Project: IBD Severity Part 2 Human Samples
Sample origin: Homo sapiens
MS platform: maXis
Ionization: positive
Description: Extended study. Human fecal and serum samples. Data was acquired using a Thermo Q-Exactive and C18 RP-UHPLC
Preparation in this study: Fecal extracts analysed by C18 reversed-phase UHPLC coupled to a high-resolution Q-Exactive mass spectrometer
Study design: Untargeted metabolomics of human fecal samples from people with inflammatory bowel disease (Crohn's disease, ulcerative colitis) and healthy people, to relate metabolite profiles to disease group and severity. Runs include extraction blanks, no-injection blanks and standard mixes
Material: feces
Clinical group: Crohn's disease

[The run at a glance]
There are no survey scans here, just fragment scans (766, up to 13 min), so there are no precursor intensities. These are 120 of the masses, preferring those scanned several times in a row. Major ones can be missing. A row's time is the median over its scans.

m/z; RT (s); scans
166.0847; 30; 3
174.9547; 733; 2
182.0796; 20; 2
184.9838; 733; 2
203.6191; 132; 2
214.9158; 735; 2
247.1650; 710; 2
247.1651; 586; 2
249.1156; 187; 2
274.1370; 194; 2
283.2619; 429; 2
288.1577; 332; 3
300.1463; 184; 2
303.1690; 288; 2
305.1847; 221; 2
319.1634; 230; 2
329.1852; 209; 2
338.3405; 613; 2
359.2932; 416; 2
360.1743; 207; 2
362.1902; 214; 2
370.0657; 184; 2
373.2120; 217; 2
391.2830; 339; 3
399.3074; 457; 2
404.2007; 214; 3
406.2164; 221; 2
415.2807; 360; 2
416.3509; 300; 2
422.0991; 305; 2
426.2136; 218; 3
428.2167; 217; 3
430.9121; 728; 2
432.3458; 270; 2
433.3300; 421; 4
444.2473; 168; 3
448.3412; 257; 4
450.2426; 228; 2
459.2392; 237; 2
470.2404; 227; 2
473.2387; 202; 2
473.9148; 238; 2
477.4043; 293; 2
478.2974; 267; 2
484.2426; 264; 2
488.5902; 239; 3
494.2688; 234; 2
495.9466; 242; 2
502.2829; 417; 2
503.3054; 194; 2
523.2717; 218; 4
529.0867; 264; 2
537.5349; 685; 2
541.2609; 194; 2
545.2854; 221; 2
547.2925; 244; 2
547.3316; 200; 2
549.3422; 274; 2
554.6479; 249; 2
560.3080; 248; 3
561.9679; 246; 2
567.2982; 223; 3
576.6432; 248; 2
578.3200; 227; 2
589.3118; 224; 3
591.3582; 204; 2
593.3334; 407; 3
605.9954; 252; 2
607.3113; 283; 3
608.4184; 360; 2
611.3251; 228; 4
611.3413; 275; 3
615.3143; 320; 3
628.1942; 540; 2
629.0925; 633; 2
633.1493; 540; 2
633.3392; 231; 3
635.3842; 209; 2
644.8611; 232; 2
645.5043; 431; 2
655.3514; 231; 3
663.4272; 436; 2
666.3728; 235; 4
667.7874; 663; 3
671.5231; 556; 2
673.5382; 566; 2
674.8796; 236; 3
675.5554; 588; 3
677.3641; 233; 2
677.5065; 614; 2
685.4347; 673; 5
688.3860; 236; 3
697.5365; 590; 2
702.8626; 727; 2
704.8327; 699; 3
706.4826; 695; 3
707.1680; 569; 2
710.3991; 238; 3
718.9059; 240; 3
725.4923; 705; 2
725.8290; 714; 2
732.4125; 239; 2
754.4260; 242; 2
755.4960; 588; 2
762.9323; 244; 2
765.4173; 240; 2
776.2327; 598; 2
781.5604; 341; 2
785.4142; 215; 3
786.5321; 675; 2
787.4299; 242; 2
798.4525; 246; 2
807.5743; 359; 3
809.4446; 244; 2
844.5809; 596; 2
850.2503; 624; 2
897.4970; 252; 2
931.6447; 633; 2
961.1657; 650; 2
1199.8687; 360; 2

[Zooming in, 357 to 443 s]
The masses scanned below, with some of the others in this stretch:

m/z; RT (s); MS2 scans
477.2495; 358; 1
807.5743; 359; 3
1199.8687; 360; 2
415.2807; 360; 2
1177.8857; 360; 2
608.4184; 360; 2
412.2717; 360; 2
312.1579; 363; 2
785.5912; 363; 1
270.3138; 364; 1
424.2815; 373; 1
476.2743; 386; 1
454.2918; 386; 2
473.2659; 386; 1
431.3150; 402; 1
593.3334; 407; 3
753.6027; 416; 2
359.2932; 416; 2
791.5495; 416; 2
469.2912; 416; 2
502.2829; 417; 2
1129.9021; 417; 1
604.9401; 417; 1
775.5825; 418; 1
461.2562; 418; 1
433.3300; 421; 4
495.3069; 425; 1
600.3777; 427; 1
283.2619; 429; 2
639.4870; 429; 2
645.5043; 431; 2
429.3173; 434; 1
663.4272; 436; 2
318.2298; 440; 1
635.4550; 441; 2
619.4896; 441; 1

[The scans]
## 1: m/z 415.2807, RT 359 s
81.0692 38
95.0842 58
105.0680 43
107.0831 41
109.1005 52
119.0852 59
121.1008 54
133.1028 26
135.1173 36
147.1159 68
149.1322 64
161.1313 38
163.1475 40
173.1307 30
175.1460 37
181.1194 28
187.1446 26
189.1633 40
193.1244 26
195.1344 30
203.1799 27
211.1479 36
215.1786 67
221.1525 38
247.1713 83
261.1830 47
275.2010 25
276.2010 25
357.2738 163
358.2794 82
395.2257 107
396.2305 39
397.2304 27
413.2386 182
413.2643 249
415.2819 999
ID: The ion is C24H40NaO4+. Class: Steroids and steroid derivatives. A better scan would help confirm this.
Peaks: 415.2819 = precursor; 261.1830 = C17H25O2+; 221.1525 = C14H21O2+; 215.1786 = C16H23+; 211.1479 = C16H19+; 189.1633 = C14H21+; 175.1460 = C13H19+; 173.1307 = C13H17+; 163.1475 = C12H19+; 161.1313 = C12H17+; 149.1322 = C11H17+; 147.1159 = C11H15+; 121.1008 = C9H13+; 119.0852 = C9H11+; 109.1005 = C8H13+; 95.0842 = C7H11+; 81.0692 = C6H9+

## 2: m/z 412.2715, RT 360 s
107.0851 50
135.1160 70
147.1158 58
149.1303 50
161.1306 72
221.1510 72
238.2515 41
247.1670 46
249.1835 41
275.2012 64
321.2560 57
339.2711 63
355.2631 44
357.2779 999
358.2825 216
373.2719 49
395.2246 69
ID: By mass alone: 147.1158 C11H15+, 135.1160 C10H15+, 107.0851 C8H11+.

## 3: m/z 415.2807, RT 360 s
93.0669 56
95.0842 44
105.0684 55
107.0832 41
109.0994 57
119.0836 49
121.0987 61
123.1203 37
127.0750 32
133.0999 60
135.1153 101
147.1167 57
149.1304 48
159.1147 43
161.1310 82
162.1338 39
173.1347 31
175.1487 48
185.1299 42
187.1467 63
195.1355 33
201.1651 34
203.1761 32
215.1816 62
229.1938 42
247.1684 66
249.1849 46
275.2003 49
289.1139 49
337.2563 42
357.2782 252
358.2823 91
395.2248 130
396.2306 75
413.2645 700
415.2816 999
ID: The ion is C24H40NaO4+.

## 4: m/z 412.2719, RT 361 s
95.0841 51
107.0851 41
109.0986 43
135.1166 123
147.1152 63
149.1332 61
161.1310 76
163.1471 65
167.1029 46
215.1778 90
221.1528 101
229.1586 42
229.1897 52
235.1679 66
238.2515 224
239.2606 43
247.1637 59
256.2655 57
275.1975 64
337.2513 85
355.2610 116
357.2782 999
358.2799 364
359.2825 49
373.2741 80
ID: By mass alone: 163.1471 C12H19+, 135.1166 C10H15+.

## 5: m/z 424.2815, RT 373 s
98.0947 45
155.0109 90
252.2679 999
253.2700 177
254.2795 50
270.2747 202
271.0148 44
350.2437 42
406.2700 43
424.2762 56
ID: Probably LPE O-15:1, C20H42NO6P, as [M+H]+.
Peaks: 424.2762 = precursor; 406.2700 = C20H41NO5P+; 350.2437 = C17H37NO4P+; 270.2747 = C17H36NO+; 254.2795 = C17H36N+; 252.2679 = C17H34N+; 98.0947 = C6H12N+

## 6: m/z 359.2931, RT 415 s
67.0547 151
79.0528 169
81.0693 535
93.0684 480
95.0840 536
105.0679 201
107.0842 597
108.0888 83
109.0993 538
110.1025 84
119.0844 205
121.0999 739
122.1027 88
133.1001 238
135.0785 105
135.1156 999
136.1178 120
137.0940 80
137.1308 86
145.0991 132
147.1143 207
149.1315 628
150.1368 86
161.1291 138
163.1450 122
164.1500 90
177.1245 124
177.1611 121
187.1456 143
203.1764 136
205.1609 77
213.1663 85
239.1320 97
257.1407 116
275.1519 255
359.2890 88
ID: The ion is C24H39O2+. Class: Steroids and steroid derivatives.
Peaks: 359.2890 = precursor; 203.1764 = C15H23+; 187.1456 = C14H19+; 177.1611 = C13H21+; 177.1245 = C12H17O+; 163.1450 = C12H19+; 149.1315 = C11H17+; 147.1143 = C11H15+; 145.0991 = C11H13+; 137.1308 = C10H17+; 137.0940 = C9H13O+; 135.1156 = C10H15+; 135.0785 = C9H11O+; 133.1001 = C10H13+; 121.0999 = C9H13+; 119.0844 = C9H11+; 109.0993 = C8H13+; 107.0842 = C8H11+; 105.0679 = C8H9+; 95.0840 = C7H11+; 93.0684 = C7H9+; 81.0693 = C6H9+; 79.0528 = C6H7+; 67.0547 = C5H7+

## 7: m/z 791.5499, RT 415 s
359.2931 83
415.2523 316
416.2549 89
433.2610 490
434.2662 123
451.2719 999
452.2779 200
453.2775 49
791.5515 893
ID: Best ion formula, uncertain: C48H80KO6+. This ion alone may not settle the call.

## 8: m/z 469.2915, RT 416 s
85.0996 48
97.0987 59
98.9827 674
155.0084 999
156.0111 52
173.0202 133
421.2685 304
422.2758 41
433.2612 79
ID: Tentatively the lipid LPG O-16:1 (C22H45O8P, [M+H]+).
Peaks: 421.2685 = C21H42O6P+; 155.0084 = C3H8O5P+; 98.9827 = H4O4P+; 97.0987 = C7H13+; 85.0996 = C6H13+

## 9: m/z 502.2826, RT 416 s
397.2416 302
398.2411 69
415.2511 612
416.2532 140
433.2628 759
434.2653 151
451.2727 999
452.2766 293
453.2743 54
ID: Ranked ion formulas (unconfirmed): C25H44NO7S+ 0.15.

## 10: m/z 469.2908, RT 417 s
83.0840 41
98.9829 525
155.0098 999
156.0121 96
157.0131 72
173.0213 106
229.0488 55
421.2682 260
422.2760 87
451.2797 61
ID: Tentatively the lipid LPG O-16:1 (C22H45O8P, [M+H]+).
Peaks: 451.2797 = C22H44O7P+; 421.2682 = C21H42O6P+; 98.9829 = H4O4P+; 83.0840 = C6H11+

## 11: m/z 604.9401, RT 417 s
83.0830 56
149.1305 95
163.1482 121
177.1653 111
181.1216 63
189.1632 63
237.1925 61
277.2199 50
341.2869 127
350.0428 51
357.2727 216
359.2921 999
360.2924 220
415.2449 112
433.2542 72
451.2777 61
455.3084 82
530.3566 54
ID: By mass alone: 163.1482 C12H19+, 83.0830 C6H11+.

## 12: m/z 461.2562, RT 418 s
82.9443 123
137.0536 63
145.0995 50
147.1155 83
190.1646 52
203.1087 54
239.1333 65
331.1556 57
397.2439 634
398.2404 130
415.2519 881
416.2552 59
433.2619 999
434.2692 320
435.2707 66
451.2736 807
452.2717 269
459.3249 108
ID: Losses from the precursor: CO to 433.2619. By mass alone: 147.1155 C11H15+.

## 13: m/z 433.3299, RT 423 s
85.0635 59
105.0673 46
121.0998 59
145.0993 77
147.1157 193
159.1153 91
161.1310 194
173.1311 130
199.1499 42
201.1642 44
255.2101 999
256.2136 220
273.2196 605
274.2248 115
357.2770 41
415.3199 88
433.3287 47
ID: Tentatively Barbourgenin, CC1C2C(CC3C4CCC5CC(O)CCC5(C)C4CCC32C)OC12CCC(CO)CO2 or a related isomer (C27H44O4, [M+H]+).
Peaks: 433.3287 = precursor; 415.3199 = C27H43O3+; 357.2770 = C24H37O2+; 273.2196 = C19H29O+; 255.2101 = C19H27+; 173.1311 = C13H17+; 161.1310 = C12H17+; 159.1153 = C12H15+; 147.1157 = C11H15+; 145.0993 = C11H13+; 121.0998 = C9H13+; 105.0673 = C8H9+; 85.0635 = C5H9O+

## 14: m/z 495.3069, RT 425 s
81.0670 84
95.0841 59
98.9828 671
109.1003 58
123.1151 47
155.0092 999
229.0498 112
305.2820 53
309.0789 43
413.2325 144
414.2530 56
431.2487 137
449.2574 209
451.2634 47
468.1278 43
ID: Tentatively the lipid LPG O-18:2 (C24H47O8P, [M+H]+).
Peaks: 449.2574 = C22H42O7P+; 431.2487 = C22H40O6P+; 305.2820 = C21H37O+; 155.0092 = C3H8O5P+; 123.1151 = C9H15+; 109.1003 = C8H13+; 98.9828 = H4O4P+; 95.0841 = C7H11+

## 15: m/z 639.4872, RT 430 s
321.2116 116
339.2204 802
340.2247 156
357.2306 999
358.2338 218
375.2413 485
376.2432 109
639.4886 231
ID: Best ion formula, uncertain: C36H67N2O7+. The call may need more than this one scan.

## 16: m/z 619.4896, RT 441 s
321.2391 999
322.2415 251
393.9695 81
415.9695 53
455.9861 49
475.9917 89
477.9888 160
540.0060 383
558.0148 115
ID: The ion is C36H68NaO6+.

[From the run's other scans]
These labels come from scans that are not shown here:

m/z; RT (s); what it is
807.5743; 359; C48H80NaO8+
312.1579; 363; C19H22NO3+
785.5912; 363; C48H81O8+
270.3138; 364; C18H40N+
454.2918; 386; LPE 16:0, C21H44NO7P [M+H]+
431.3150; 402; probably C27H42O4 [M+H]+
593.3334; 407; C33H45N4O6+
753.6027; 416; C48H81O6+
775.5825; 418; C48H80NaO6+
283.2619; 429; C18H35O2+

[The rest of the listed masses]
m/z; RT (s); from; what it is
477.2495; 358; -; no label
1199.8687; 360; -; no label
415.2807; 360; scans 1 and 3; probably C24H40NaO4+
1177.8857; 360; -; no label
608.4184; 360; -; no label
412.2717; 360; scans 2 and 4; no label
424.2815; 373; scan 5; likely LPE O-15:1, C20H42NO6P [M+H]+
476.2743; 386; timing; probably [M+Na]+ of the molecule that gives 454.2918 (LPE 16:0)
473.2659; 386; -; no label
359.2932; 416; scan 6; C24H39O2+
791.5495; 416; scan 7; tentatively C48H80KO6+
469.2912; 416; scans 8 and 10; tentatively LPG O-16:1, C22H45O8P [M+H]+
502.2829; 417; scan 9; no label
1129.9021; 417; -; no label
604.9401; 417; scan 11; no label
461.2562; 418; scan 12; no label
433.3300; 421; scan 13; tentatively Barbourgenin or an isomer, C27H44O4 [M+H]+
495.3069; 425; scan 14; tentatively LPG O-18:2, C24H47O8P [M+H]+
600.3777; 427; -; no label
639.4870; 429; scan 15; tentatively C36H67N2O7+
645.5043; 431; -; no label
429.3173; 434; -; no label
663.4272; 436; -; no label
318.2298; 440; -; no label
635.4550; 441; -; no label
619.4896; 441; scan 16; C36H68NaO6+

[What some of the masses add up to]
- At 386 s, 2 masses probably come from one molecule, LPE 16:0 (C21H44NO7P): 454.2918 [M+H]+ and 476.2743 [M+Na]+.